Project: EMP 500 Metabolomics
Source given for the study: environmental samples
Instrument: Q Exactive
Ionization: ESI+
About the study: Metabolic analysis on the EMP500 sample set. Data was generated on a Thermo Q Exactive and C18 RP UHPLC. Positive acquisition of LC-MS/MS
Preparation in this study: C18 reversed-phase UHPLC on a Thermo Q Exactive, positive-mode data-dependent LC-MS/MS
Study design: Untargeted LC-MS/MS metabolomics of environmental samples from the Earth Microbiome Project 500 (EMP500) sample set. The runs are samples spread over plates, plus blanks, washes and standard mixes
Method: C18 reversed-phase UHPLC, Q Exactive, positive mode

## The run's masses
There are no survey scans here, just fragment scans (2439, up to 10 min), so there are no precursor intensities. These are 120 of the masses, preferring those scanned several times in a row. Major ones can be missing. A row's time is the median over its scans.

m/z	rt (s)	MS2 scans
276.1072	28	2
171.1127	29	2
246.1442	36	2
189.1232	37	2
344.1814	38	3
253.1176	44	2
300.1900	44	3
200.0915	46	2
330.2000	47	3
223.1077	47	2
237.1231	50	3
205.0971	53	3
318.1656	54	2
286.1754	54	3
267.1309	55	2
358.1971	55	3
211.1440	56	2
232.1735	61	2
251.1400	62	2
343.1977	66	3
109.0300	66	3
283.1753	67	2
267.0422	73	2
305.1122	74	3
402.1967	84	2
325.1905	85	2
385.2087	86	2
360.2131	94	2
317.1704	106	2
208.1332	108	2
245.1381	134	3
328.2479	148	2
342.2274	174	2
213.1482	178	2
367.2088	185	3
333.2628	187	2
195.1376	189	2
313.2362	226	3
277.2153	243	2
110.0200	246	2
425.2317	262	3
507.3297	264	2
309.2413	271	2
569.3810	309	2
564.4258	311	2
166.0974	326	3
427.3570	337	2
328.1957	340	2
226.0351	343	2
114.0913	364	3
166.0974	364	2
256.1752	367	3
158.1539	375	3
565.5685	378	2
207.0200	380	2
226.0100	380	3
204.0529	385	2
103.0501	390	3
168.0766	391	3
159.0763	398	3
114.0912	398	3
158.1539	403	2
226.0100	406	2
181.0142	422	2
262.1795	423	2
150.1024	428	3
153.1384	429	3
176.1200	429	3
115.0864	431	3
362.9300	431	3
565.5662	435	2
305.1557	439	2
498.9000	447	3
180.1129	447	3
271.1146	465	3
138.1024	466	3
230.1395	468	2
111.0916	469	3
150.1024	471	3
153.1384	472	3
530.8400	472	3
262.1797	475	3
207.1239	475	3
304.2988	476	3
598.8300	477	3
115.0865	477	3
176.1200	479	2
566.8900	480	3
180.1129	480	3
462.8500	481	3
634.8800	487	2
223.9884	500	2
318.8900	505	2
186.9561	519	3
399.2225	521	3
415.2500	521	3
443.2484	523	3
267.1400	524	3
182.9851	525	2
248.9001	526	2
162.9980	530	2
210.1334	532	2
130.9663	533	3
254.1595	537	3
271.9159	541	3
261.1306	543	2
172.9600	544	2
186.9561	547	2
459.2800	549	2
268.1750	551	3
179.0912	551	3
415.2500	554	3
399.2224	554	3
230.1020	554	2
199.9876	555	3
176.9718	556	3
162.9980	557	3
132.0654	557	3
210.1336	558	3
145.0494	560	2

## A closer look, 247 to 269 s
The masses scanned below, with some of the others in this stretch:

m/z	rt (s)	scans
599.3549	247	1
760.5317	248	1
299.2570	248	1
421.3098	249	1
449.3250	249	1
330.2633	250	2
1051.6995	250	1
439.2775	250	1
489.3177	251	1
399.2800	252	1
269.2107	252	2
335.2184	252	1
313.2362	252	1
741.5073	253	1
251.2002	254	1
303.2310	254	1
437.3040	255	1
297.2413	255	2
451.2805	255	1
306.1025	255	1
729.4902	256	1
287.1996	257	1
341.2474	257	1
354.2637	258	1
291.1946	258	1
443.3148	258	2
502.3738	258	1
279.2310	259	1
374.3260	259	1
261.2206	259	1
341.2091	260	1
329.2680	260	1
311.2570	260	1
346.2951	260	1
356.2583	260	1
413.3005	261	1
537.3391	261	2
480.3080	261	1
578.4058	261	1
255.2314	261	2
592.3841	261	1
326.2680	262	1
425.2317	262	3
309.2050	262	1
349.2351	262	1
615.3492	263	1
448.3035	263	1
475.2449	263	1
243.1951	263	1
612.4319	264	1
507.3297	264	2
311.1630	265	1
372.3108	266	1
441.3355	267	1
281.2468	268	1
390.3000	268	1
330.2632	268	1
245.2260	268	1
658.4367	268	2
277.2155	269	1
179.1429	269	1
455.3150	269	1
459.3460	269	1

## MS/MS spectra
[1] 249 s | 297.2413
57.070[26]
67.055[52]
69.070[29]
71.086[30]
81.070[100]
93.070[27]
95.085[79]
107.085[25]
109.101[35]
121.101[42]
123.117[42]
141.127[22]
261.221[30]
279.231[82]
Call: Composition C18H33O3+; not identified further. Estimated probability 1.00.
Peak formulas, by exact mass:
- m/z 57.070 C4H9+
- m/z 67.055 C5H7+
- m/z 69.070 C5H9+
- m/z 71.086 C5H11+
- m/z 81.070 C6H9+
- m/z 93.070 C7H9+
- m/z 95.085 C7H11+
- m/z 107.085 C8H11+
- m/z 109.101 C8H13+
- m/z 121.101 C9H13+
- m/z 123.117 C9H15+
- m/z 141.127 C9H17O+
- m/z 261.221 C18H29O+ (loss of 2 H2O)
- m/z 279.231 C18H31O2+ (loss of H2O)

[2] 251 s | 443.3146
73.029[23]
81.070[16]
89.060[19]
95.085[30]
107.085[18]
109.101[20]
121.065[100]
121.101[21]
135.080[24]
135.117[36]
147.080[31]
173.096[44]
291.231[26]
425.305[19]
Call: Ion C28H43O4+, likely [M+H]+ of C28H42O4; structure open. Estimated probability 0.98. Likely class: Steroids and steroid derivatives.
Peak formulas, by exact mass:
- m/z 73.029 C3H5O2+
- m/z 81.070 C6H9+
- m/z 95.085 C7H11+
- m/z 107.085 C8H11+
- m/z 109.101 C8H13+
- m/z 121.065 C8H9O+
- m/z 121.101 C9H13+
- m/z 135.080 C9H11O+
- m/z 135.117 C10H15+
- m/z 147.080 C10H11O+
- m/z 173.096 C12H13O+
- m/z 291.231 C19H31O2+
- m/z 425.305 C28H41O3+ (loss of H2O)

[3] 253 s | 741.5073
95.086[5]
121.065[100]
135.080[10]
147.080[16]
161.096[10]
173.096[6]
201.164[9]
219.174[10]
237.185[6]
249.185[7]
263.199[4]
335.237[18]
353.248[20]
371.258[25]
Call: Composition C48H69O6+; not identified further. Estimated probability 0.99. Likely class: Steroids and steroid derivatives.
Peak formulas, by exact mass:
- m/z 95.086 C7H11+
- m/z 121.065 C8H9O+
- m/z 135.080 C9H11O+
- m/z 147.080 C10H11O+
- m/z 161.096 C11H13O+
- m/z 173.096 C12H13O+
- m/z 201.164 C15H21+
- m/z 219.174 C15H23O+
- m/z 237.185 C15H25O2+
- m/z 249.185 C16H25O2+
- m/z 335.237 C24H31O+
- m/z 353.248 C24H33O2+
- m/z 371.258 C24H35O3+

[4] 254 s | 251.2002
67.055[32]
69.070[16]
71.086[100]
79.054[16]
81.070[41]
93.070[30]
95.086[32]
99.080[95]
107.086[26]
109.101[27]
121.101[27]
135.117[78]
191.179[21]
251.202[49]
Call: Composition C16H27O2+; not identified further. Estimated probability 1.00.
Peak formulas, by exact mass:
- m/z 67.055 C5H7+
- m/z 69.070 C5H9+
- m/z 71.086 C5H11+
- m/z 79.054 C6H7+
- m/z 81.070 C6H9+
- m/z 93.070 C7H9+
- m/z 95.086 C7H11+
- m/z 99.080 C6H11O+
- m/z 107.086 C8H11+
- m/z 109.101 C8H13+
- m/z 121.101 C9H13+
- m/z 135.117 C10H15+
- m/z 191.179 C14H23+ (loss of C2H4O2)
- m/z 251.202 C16H27O2+ precursor

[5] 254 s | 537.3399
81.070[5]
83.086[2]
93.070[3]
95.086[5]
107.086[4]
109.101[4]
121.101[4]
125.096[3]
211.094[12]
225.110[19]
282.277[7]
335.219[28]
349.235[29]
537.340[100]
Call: Best ion formula, uncertain: C28H50NaO8+. Estimated probability 0.71.
Peak formulas, by exact mass:
- m/z 81.070 C6H9+
- m/z 83.086 C6H11+
- m/z 93.070 C7H9+
- m/z 95.086 C7H11+
- m/z 107.086 C8H11+
- m/z 109.101 C8H13+
- m/z 121.101 C9H13+
- m/z 125.096 C8H13O+
- m/z 211.094 C9H16NaO4+
- m/z 225.110 C10H18NaO4+
- m/z 335.219 C18H32NaO4+
- m/z 537.340 C28H50NaO8+ precursor

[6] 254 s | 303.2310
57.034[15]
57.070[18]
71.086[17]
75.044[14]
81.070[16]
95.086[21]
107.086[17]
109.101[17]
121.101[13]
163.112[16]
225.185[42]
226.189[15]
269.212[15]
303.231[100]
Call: Composition C20H31O2+; not identified further. Estimated probability 1.00.
Peak formulas, by exact mass:
- m/z 57.034 C3H5O+
- m/z 57.070 C4H9+
- m/z 71.086 C5H11+
- m/z 75.044 C3H7O2+
- m/z 81.070 C6H9+
- m/z 95.086 C7H11+
- m/z 107.086 C8H11+
- m/z 109.101 C8H13+
- m/z 121.101 C9H13+
- m/z 163.112 C11H15O+
- m/z 225.185 C14H25O2+ (loss of C6H6)
- m/z 303.231 C20H31O2+ precursor

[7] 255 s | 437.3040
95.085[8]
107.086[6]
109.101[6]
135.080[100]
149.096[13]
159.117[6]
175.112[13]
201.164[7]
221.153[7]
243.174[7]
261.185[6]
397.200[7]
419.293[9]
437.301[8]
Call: Composition C29H41O3+; not identified further. Estimated probability 0.98.
Peak formulas, by exact mass:
- m/z 95.085 C7H11+
- m/z 107.086 C8H11+
- m/z 109.101 C8H13+
- m/z 135.080 C9H11O+
- m/z 149.096 C10H13O+
- m/z 159.117 C12H15+
- m/z 175.112 C12H15O+
- m/z 201.164 C15H21+
- m/z 221.153 C14H21O2+
- m/z 243.174 C17H23O+
- m/z 261.185 C17H25O2+
- m/z 419.293 C29H39O2+ (loss of H2O)
- m/z 437.301 C29H41O3+ precursor

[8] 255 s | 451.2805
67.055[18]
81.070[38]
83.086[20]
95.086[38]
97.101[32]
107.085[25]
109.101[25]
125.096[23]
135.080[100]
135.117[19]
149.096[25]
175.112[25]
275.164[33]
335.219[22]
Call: Composition C27H40NaO4+; not identified further. Another ion of the same compound would help confirm this. Estimated probability 0.94.
Peak formulas, by exact mass:
- m/z 67.055 C5H7+
- m/z 81.070 C6H9+
- m/z 83.086 C6H11+
- m/z 95.086 C7H11+
- m/z 97.101 C7H13+
- m/z 107.085 C8H11+
- m/z 109.101 C8H13+
- m/z 125.096 C8H13O+
- m/z 135.080 C9H11O+
- m/z 135.117 C10H15+
- m/z 149.096 C10H13O+
- m/z 175.112 C12H15O+
- m/z 275.164 C17H23O3+
- m/z 335.219 C18H32NaO4+

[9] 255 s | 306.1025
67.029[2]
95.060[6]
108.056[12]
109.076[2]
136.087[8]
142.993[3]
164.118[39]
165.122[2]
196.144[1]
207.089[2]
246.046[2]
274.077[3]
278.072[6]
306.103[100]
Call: Level 2: C11H20N3O3PS | [M+H]+ | CCN(CC)c1nc(C)cc(OP(=S)(OC)OC)n1. Compound class: Organic thiophosphoric acids and derivatives.
Peak formulas, by exact mass:
- m/z 67.029 C3H3N2+
- m/z 95.060 C5H7N2+
- m/z 108.056 C5H6N3+
- m/z 109.076 C6H9N2+
- m/z 136.087 C7H10N3+
- m/z 142.993 C2H8O3PS+
- m/z 164.118 C9H14N3+ (piece *c1cc(C)nc(N(CC)CC)n1)
- m/z 207.089 C7H16N2O3P+ (loss of C4H5NS)
- m/z 278.072 C9H17N3O3PS+ (loss of C2H4)
- m/z 306.103 C11H21N3O3PS+ precursor

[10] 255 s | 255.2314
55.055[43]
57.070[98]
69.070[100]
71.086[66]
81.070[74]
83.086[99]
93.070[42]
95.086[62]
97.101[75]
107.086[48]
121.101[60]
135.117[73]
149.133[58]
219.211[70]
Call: Composition C16H31O2+; not identified further. Estimated probability 1.00. Likely class: Fatty Acyls.
Peak formulas, by exact mass:
- m/z 55.055 C4H7+
- m/z 57.070 C4H9+
- m/z 69.070 C5H9+
- m/z 71.086 C5H11+
- m/z 81.070 C6H9+
- m/z 83.086 C6H11+
- m/z 93.070 C7H9+
- m/z 95.086 C7H11+
- m/z 97.101 C7H13+
- m/z 107.086 C8H11+
- m/z 121.101 C9H13+
- m/z 135.117 C10H15+
- m/z 219.211 C16H27+ (loss of 2 H2O)

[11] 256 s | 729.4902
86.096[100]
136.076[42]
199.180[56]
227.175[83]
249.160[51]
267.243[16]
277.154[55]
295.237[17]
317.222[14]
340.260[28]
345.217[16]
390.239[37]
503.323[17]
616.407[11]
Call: Ion C39H65N6O7+, likely [M+H]+ of C39H64N6O7; structure open. Estimated probability 0.98. Likely class: Carboxylic acids and derivatives.
Peak formulas, by exact mass:
- m/z 86.096 C5H12N+
- m/z 136.076 C8H10NO+
- m/z 199.180 C11H23N2O+
- m/z 227.175 C12H23N2O2+
- m/z 249.160 C14H21N2O2+
- m/z 267.243 C16H31N2O+
- m/z 277.154 C15H21N2O3+
- m/z 295.237 C17H31N2O2+
- m/z 317.222 C19H29N2O2+
- m/z 340.260 C18H34N3O3+
- m/z 345.217 C20H29N2O3+
- m/z 390.239 C21H32N3O4+
- m/z 503.323 C27H43N4O5+

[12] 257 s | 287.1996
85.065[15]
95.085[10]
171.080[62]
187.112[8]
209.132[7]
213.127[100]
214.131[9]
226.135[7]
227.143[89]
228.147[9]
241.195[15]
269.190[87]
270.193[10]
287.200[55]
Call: Composition C19H27O2+; not identified further. Estimated probability 1.00.
Peak formulas, by exact mass:
- m/z 85.065 C5H9O+
- m/z 95.085 C7H11+
- m/z 171.080 C12H11O+
- m/z 187.112 C13H15O+
- m/z 209.132 C16H17+
- m/z 213.127 C15H17O+ (loss of C4H10O)
- m/z 227.143 C16H19O+ (loss of C3H8O)
- m/z 241.195 C18H25+ (loss of CH2O2)
- m/z 269.190 C19H25O+ (loss of H2O)
- m/z 287.200 C19H27O2+ precursor

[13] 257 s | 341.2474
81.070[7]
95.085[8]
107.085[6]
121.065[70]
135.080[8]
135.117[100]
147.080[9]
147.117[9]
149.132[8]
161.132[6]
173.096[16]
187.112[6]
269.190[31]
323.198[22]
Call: Ion C23H33O2+, likely [M+H]+ of C23H32O2; structure open. Estimated probability 0.84. Likely class: Steroids and steroid derivatives.
Chance of each structure for C23H32O2 [M+H]+:
- CC(=O)C(C)C1CCC2C3CCC4=CC(=O)C=CC4(C)C3CCC12C (in silico) 0.10
- CCCC(=O)C1CCC2C3CCC4=CC(=O)C=CC4(C)C3CCC12C 0.03
- not listed 0.87
Peak formulas, by exact mass:
- m/z 81.070 C6H9+
- m/z 95.085 C7H11+
- m/z 107.085 C8H11+
- m/z 121.065 C8H9O+
- m/z 135.080 C9H11O+
- m/z 135.117 C10H15+
- m/z 147.080 C10H11O+
- m/z 147.117 C11H15+
- m/z 149.132 C11H17+
- m/z 161.132 C12H17+
- m/z 173.096 C12H13O+
- m/z 187.112 C13H15O+
- m/z 269.190 C19H25O+ (loss of C4H8O)

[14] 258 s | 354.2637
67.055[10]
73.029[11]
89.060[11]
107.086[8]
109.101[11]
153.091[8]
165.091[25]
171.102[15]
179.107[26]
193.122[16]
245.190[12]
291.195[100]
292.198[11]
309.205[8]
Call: Ion C20H36NO4+, likely [M+NH4]+ of C20H32O4; structure open. Estimated probability 0.95. Likely class: Fatty Acyls.
Chance of each structure for C20H32O4 [M+NH4]+:
- CCCCCc1ccc(C(=O)CCCCCCCC(=O)OCC)o1 (in silico) 0.11
- not listed 0.89
Peak formulas, by exact mass:
- m/z 67.055 C5H7+
- m/z 73.029 C3H5O2+
- m/z 107.086 C8H11+
- m/z 109.101 C8H13+
- m/z 153.091 C9H13O2+
- m/z 165.091 C10H13O2+
- m/z 171.102 C9H15O3+
- m/z 179.107 C11H15O2+
- m/z 193.122 C12H17O2+
- m/z 245.190 C17H25O+
- m/z 291.195 C18H27O3+
- m/z 309.205 C18H29O4+ (loss of C2H7N)

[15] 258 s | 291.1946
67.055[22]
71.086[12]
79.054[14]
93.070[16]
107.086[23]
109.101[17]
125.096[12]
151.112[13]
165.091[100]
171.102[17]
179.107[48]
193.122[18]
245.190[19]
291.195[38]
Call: Composition C18H27O3+; not identified further. Estimated probability 0.98.
Peak formulas, by exact mass:
- m/z 67.055 C5H7+
- m/z 71.086 C5H11+
- m/z 79.054 C6H7+
- m/z 93.070 C7H9+
- m/z 107.086 C8H11+
- m/z 109.101 C8H13+
- m/z 125.096 C8H13O+
- m/z 151.112 C10H15O+
- m/z 165.091 C10H13O2+
- m/z 171.102 C9H15O3+
- m/z 179.107 C11H15O2+
- m/z 193.122 C12H17O2+ (loss of C6H10O)
- m/z 245.190 C17H25O+ (loss of CH2O2)
- m/z 291.195 C18H27O3+ precursor

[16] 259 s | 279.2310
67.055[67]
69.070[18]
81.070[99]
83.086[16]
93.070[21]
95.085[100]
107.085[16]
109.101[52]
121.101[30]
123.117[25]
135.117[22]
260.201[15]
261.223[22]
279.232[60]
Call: Composition C18H31O2+; not identified further. Estimated probability 1.00. Likely class: Fatty Acyls.
Peak formulas, by exact mass:
- m/z 67.055 C5H7+
- m/z 69.070 C5H9+
- m/z 81.070 C6H9+
- m/z 83.086 C6H11+
- m/z 93.070 C7H9+
- m/z 95.085 C7H11+
- m/z 107.085 C8H11+
- m/z 109.101 C8H13+
- m/z 121.101 C9H13+
- m/z 123.117 C9H15+
- m/z 135.117 C10H15+
- m/z 279.232 C18H31O2+ precursor

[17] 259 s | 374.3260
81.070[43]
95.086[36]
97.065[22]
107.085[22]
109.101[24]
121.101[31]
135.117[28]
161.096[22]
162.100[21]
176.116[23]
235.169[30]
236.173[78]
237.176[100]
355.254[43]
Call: Best ion formula, uncertain: C21H44NO4+. A better scan would help confirm this.

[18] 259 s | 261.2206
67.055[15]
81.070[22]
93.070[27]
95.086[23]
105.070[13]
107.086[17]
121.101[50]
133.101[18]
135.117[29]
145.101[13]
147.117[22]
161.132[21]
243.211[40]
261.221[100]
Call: Composition C18H29O+; not identified further. Estimated probability 1.00.
Peak formulas, by exact mass:
- m/z 67.055 C5H7+
- m/z 81.070 C6H9+
- m/z 93.070 C7H9+
- m/z 95.086 C7H11+
- m/z 105.070 C8H9+
- m/z 107.086 C8H11+
- m/z 121.101 C9H13+
- m/z 133.101 C10H13+
- m/z 135.117 C10H15+
- m/z 145.101 C11H13+
- m/z 147.117 C11H15+
- m/z 161.132 C12H17+
- m/z 243.211 C18H27+ (loss of H2O)
- m/z 261.221 C18H29O+ precursor

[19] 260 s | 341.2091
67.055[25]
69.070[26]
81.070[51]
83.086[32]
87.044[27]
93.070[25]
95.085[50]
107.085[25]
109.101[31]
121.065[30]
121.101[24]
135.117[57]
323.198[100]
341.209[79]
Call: Small ions: 135.117 C10H15+, 121.101 C9H13+, 109.101 C8H13+, 107.085 C8H11+, 95.085 C7H11+, 93.070 C7H9+, 87.044 C4H7O2+, 83.086 C6H11+, 81.070 C6H9+, 69.070 C5H9+, 67.055 C5H7+.

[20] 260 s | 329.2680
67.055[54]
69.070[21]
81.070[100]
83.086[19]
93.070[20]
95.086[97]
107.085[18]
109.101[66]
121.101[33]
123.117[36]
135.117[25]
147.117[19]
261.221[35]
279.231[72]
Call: Ion C19H37O4+, likely [M+H]+ of C19H36O4; structure open. Estimated probability 0.87.
Peak formulas, by exact mass:
- m/z 67.055 C5H7+
- m/z 69.070 C5H9+
- m/z 81.070 C6H9+
- m/z 83.086 C6H11+
- m/z 93.070 C7H9+
- m/z 95.086 C7H11+
- m/z 107.085 C8H11+
- m/z 109.101 C8H13+
- m/z 121.101 C9H13+
- m/z 123.117 C9H15+
- m/z 135.117 C10H15+
- m/z 147.117 C11H15+
- m/z 261.221 C18H29O+
- m/z 279.231 C18H31O2+

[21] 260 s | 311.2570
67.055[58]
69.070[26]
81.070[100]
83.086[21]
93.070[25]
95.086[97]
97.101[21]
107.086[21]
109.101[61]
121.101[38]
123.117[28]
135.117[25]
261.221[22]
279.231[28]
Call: Elutes with scan 20, and together they fit one molecule, C19H36O4, as [M+H]+ there and [M+H-H2O]+ here. That would make the ion C19H35O3+.
Peak formulas, by exact mass:
- m/z 67.055 C5H7+
- m/z 69.070 C5H9+
- m/z 81.070 C6H9+
- m/z 83.086 C6H11+
- m/z 93.070 C7H9+
- m/z 95.086 C7H11+
- m/z 97.101 C7H13+
- m/z 107.086 C8H11+
- m/z 109.101 C8H13+
- m/z 121.101 C9H13+
- m/z 123.117 C9H15+
- m/z 135.117 C10H15+
- m/z 261.221 C18H29O+
- m/z 279.231 C18H31O2+ (loss of CH4O)

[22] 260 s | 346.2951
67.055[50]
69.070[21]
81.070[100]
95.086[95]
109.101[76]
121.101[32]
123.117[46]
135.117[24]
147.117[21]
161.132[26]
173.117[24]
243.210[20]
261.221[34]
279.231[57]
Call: Comes out with scan 20, and together they fit one molecule, C19H36O4, as [M+H]+ there and [M+NH4]+ here. The ion is then C19H40NO4+.
Peak formulas, by exact mass:
- m/z 67.055 C5H7+
- m/z 69.070 C5H9+
- m/z 81.070 C6H9+
- m/z 95.086 C7H11+
- m/z 109.101 C8H13+
- m/z 121.101 C9H13+
- m/z 123.117 C9H15+
- m/z 135.117 C10H15+
- m/z 147.117 C11H15+
- m/z 161.132 C12H17+
- m/z 173.117 C9H17O3+
- m/z 243.210 C18H27+
- m/z 261.221 C18H29O+
- m/z 279.231 C18H31O2+

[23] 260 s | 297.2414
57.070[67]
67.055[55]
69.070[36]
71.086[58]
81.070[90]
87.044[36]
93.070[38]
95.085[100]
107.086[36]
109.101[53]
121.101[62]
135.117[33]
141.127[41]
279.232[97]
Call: Composition C18H33O3+; not identified further. Estimated probability 1.00.
Peak formulas, by exact mass:
- m/z 57.070 C4H9+
- m/z 67.055 C5H7+
- m/z 69.070 C5H9+
- m/z 71.086 C5H11+
- m/z 81.070 C6H9+
- m/z 87.044 C4H7O2+
- m/z 93.070 C7H9+
- m/z 95.085 C7H11+
- m/z 107.086 C8H11+
- m/z 109.101 C8H13+
- m/z 121.101 C9H13+
- m/z 135.117 C10H15+
- m/z 141.127 C9H17O+
- m/z 279.232 C18H31O2+ (loss of H2O)

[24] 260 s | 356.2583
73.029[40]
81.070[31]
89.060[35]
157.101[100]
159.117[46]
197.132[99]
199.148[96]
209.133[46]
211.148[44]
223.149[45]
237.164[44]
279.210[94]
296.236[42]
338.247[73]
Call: Small ions: 159.117 C12H15+, 157.101 C12H13+, 89.060 C4H9O2+, 81.070 C6H9+, 73.029 C3H5O2+. Possible markers: 89.060 (polyethylene glycol unit).

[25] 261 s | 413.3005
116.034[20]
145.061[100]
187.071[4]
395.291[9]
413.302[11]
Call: Composition C22H41N2O5+; not identified further. Estimated probability 0.99. Likely class: Carboxylic acids and derivatives.
Peak formulas, by exact mass:
- m/z 116.034 C4H6NO3+
- m/z 145.061 C5H9N2O3+
- m/z 395.291 C22H39N2O4+ (loss of H2O)
- m/z 413.302 C22H41N2O5+ precursor

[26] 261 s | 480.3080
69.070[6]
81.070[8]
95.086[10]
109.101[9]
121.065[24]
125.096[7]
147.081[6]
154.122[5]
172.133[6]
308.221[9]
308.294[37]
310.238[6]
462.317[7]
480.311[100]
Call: Best ion formula, uncertain: C23H47NO7P+. Estimated probability 0.58.
Chance of each structure for C23H46NO7P [M+H]+:
- GP-NAE 18:1, CCCCCCCCC=CCCCCCCCC(=O)NCCOP(=O)(O)OCC(O)CO 0.38
- not listed 0.62
Peak formulas, by exact mass:
- m/z 69.070 C5H9+
- m/z 81.070 C6H9+
- m/z 95.086 C7H11+
- m/z 109.101 C8H13+
- m/z 121.065 C8H9O+
- m/z 125.096 C8H13O+
- m/z 147.081 C10H11O+
- m/z 154.122 C9H16NO+
- m/z 172.133 C9H18NO2+
- m/z 308.294 C20H38NO+
- m/z 310.238 C18H32NO3+
- m/z 480.311 C23H47NO7P+ precursor

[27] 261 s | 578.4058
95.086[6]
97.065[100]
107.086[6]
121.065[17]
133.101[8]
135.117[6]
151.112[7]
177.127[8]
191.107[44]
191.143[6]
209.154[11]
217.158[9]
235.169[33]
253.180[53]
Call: Best ion formula, uncertain: C33H56NO7+. Estimated probability 0.54.
Peak formulas, by exact mass:
- m/z 95.086 C7H11+
- m/z 97.065 C6H9O+
- m/z 107.086 C8H11+
- m/z 121.065 C8H9O+
- m/z 133.101 C10H13+
- m/z 135.117 C10H15+
- m/z 151.112 C10H15O+
- m/z 177.127 C12H17O+
- m/z 191.107 C12H15O2+
- m/z 191.143 C13H19O+
- m/z 209.154 C13H21O2+
- m/z 217.158 C15H21O+
- m/z 235.169 C15H23O2+
- m/z 253.180 C15H25O3+

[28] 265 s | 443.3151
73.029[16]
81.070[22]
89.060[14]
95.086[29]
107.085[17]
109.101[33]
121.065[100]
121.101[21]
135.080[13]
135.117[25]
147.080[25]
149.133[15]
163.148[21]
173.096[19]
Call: Ion C28H43O4+, likely [M+H]+ of C28H42O4; structure open. Estimated probability 0.97. Likely class: Steroids and steroid derivatives.
Peak formulas, by exact mass:
- m/z 73.029 C3H5O2+
- m/z 81.070 C6H9+
- m/z 95.086 C7H11+
- m/z 107.085 C8H11+
- m/z 109.101 C8H13+
- m/z 121.065 C8H9O+
- m/z 121.101 C9H13+
- m/z 135.080 C9H11O+
- m/z 135.117 C10H15+
- m/z 147.080 C10H11O+
- m/z 149.133 C11H17+
- m/z 163.148 C12H19+
- m/z 173.096 C12H13O+

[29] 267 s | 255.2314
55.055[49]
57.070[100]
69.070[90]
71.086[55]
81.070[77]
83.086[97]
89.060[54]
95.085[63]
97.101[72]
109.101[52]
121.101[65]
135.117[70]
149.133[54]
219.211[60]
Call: Composition C16H31O2+; not identified further. Estimated probability 1.00. Likely class: Fatty Acyls.
Peak formulas, by exact mass:
- m/z 55.055 C4H7+
- m/z 57.070 C4H9+
- m/z 69.070 C5H9+
- m/z 71.086 C5H11+
- m/z 81.070 C6H9+
- m/z 83.086 C6H11+
- m/z 95.085 C7H11+
- m/z 97.101 C7H13+
- m/z 109.101 C8H13+
- m/z 121.101 C9H13+
- m/z 135.117 C10H15+
- m/z 219.211 C16H27+ (loss of 2 H2O)

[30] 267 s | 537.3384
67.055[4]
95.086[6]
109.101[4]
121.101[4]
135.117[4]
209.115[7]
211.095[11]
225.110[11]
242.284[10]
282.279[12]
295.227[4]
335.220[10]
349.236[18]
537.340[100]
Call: Best ion formula, uncertain: C28H50NaO8+. Estimated probability 0.71.
Peak formulas, by exact mass:
- m/z 67.055 C5H7+
- m/z 95.086 C7H11+
- m/z 109.101 C8H13+
- m/z 121.101 C9H13+
- m/z 135.117 C10H15+
- m/z 209.115 C10H18NaO3+
- m/z 211.095 C9H16NaO4+
- m/z 225.110 C10H18NaO4+
- m/z 295.227 C18H31O3+
- m/z 537.340 C28H50NaO8+ precursor

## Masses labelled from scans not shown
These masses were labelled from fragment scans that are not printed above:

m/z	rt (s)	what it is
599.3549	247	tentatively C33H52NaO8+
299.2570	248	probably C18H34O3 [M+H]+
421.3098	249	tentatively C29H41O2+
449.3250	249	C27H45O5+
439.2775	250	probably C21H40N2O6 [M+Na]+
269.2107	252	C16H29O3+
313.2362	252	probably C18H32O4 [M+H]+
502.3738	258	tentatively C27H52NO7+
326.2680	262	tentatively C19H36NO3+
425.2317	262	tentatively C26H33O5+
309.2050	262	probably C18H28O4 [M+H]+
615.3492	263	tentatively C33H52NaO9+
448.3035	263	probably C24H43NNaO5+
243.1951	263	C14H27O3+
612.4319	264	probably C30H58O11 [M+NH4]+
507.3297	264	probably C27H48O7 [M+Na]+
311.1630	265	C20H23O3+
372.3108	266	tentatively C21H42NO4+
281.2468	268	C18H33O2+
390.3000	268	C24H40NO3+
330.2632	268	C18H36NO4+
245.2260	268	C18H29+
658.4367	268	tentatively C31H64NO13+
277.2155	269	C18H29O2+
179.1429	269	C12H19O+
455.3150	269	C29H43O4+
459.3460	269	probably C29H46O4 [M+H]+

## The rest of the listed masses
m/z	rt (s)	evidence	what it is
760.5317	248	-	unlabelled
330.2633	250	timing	probably [M+NH4]+ of the molecule that gives 313.2362 (C18H32O4)
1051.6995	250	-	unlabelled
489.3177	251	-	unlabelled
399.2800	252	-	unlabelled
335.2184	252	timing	probably [M+Na]+ of the molecule that gives 313.2362 (C18H32O4)
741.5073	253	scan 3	C48H69O6+
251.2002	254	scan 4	C16H27O2+
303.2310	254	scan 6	C20H31O2+
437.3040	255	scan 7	C29H41O3+
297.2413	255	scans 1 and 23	C18H33O3+
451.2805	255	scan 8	probably C27H40NaO4+
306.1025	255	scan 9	putatively CCN(CC)c1nc(C)cc(OP(=S)(OC)OC)n1, C11H20N3O3PS [M+H]+
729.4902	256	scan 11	probably C39H64N6O7 [M+H]+
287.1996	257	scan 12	C19H27O2+
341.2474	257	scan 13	probably C23H32O2 [M+H]+
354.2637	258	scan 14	probably C20H32O4 [M+NH4]+
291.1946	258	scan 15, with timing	probably [M+H-H2O]+ of the molecule that gives 309.2050 (C18H28O4)
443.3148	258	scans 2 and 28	probably C28H42O4 [M+H]+
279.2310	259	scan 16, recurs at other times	C18H31O2+ (perhaps background, or a peak's tail)
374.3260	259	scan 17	tentatively C21H44NO4+
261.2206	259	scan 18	C18H29O+
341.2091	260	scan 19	unlabelled
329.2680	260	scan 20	probably C19H36O4 [M+H]+
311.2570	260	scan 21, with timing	probably [M+H-H2O]+ of the molecule that gives 329.2680 (C19H36O4)
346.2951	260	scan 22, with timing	probably [M+NH4]+ of the molecule that gives 329.2680 (C19H36O4)
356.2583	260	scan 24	unlabelled
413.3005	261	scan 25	C22H41N2O5+
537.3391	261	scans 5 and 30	tentatively C28H50NaO8+
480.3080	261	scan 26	tentatively C23H47NO7P+
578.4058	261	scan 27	tentatively C33H56NO7+
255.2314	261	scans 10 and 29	C16H31O2+
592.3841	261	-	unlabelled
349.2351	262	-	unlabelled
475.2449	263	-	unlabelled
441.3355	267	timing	probably [M+H-H2O]+ of the molecule that gives 459.3460 (C29H46O4)

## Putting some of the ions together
- At 252 s, 3 masses probably come from one molecule, C18H32O4: 313.2362 [M+H]+, 335.2184 [M+Na]+ and 330.2633 [M+NH4]+.
- At 260 s, 3 masses probably come from one molecule, C19H36O4: 329.2680 [M+H]+, 346.2951 [M+NH4]+ and 311.2570 [M+H-H2O]+.
- At 262 s, 2 masses probably come from one molecule, C18H28O4: 309.2050 [M+H]+ and 291.1946 [M+H-H2O]+.
- At 269 s, 2 masses probably come from one molecule, C29H46O4: 459.3460 [M+H]+ and 441.3355 [M+H-H2O]+.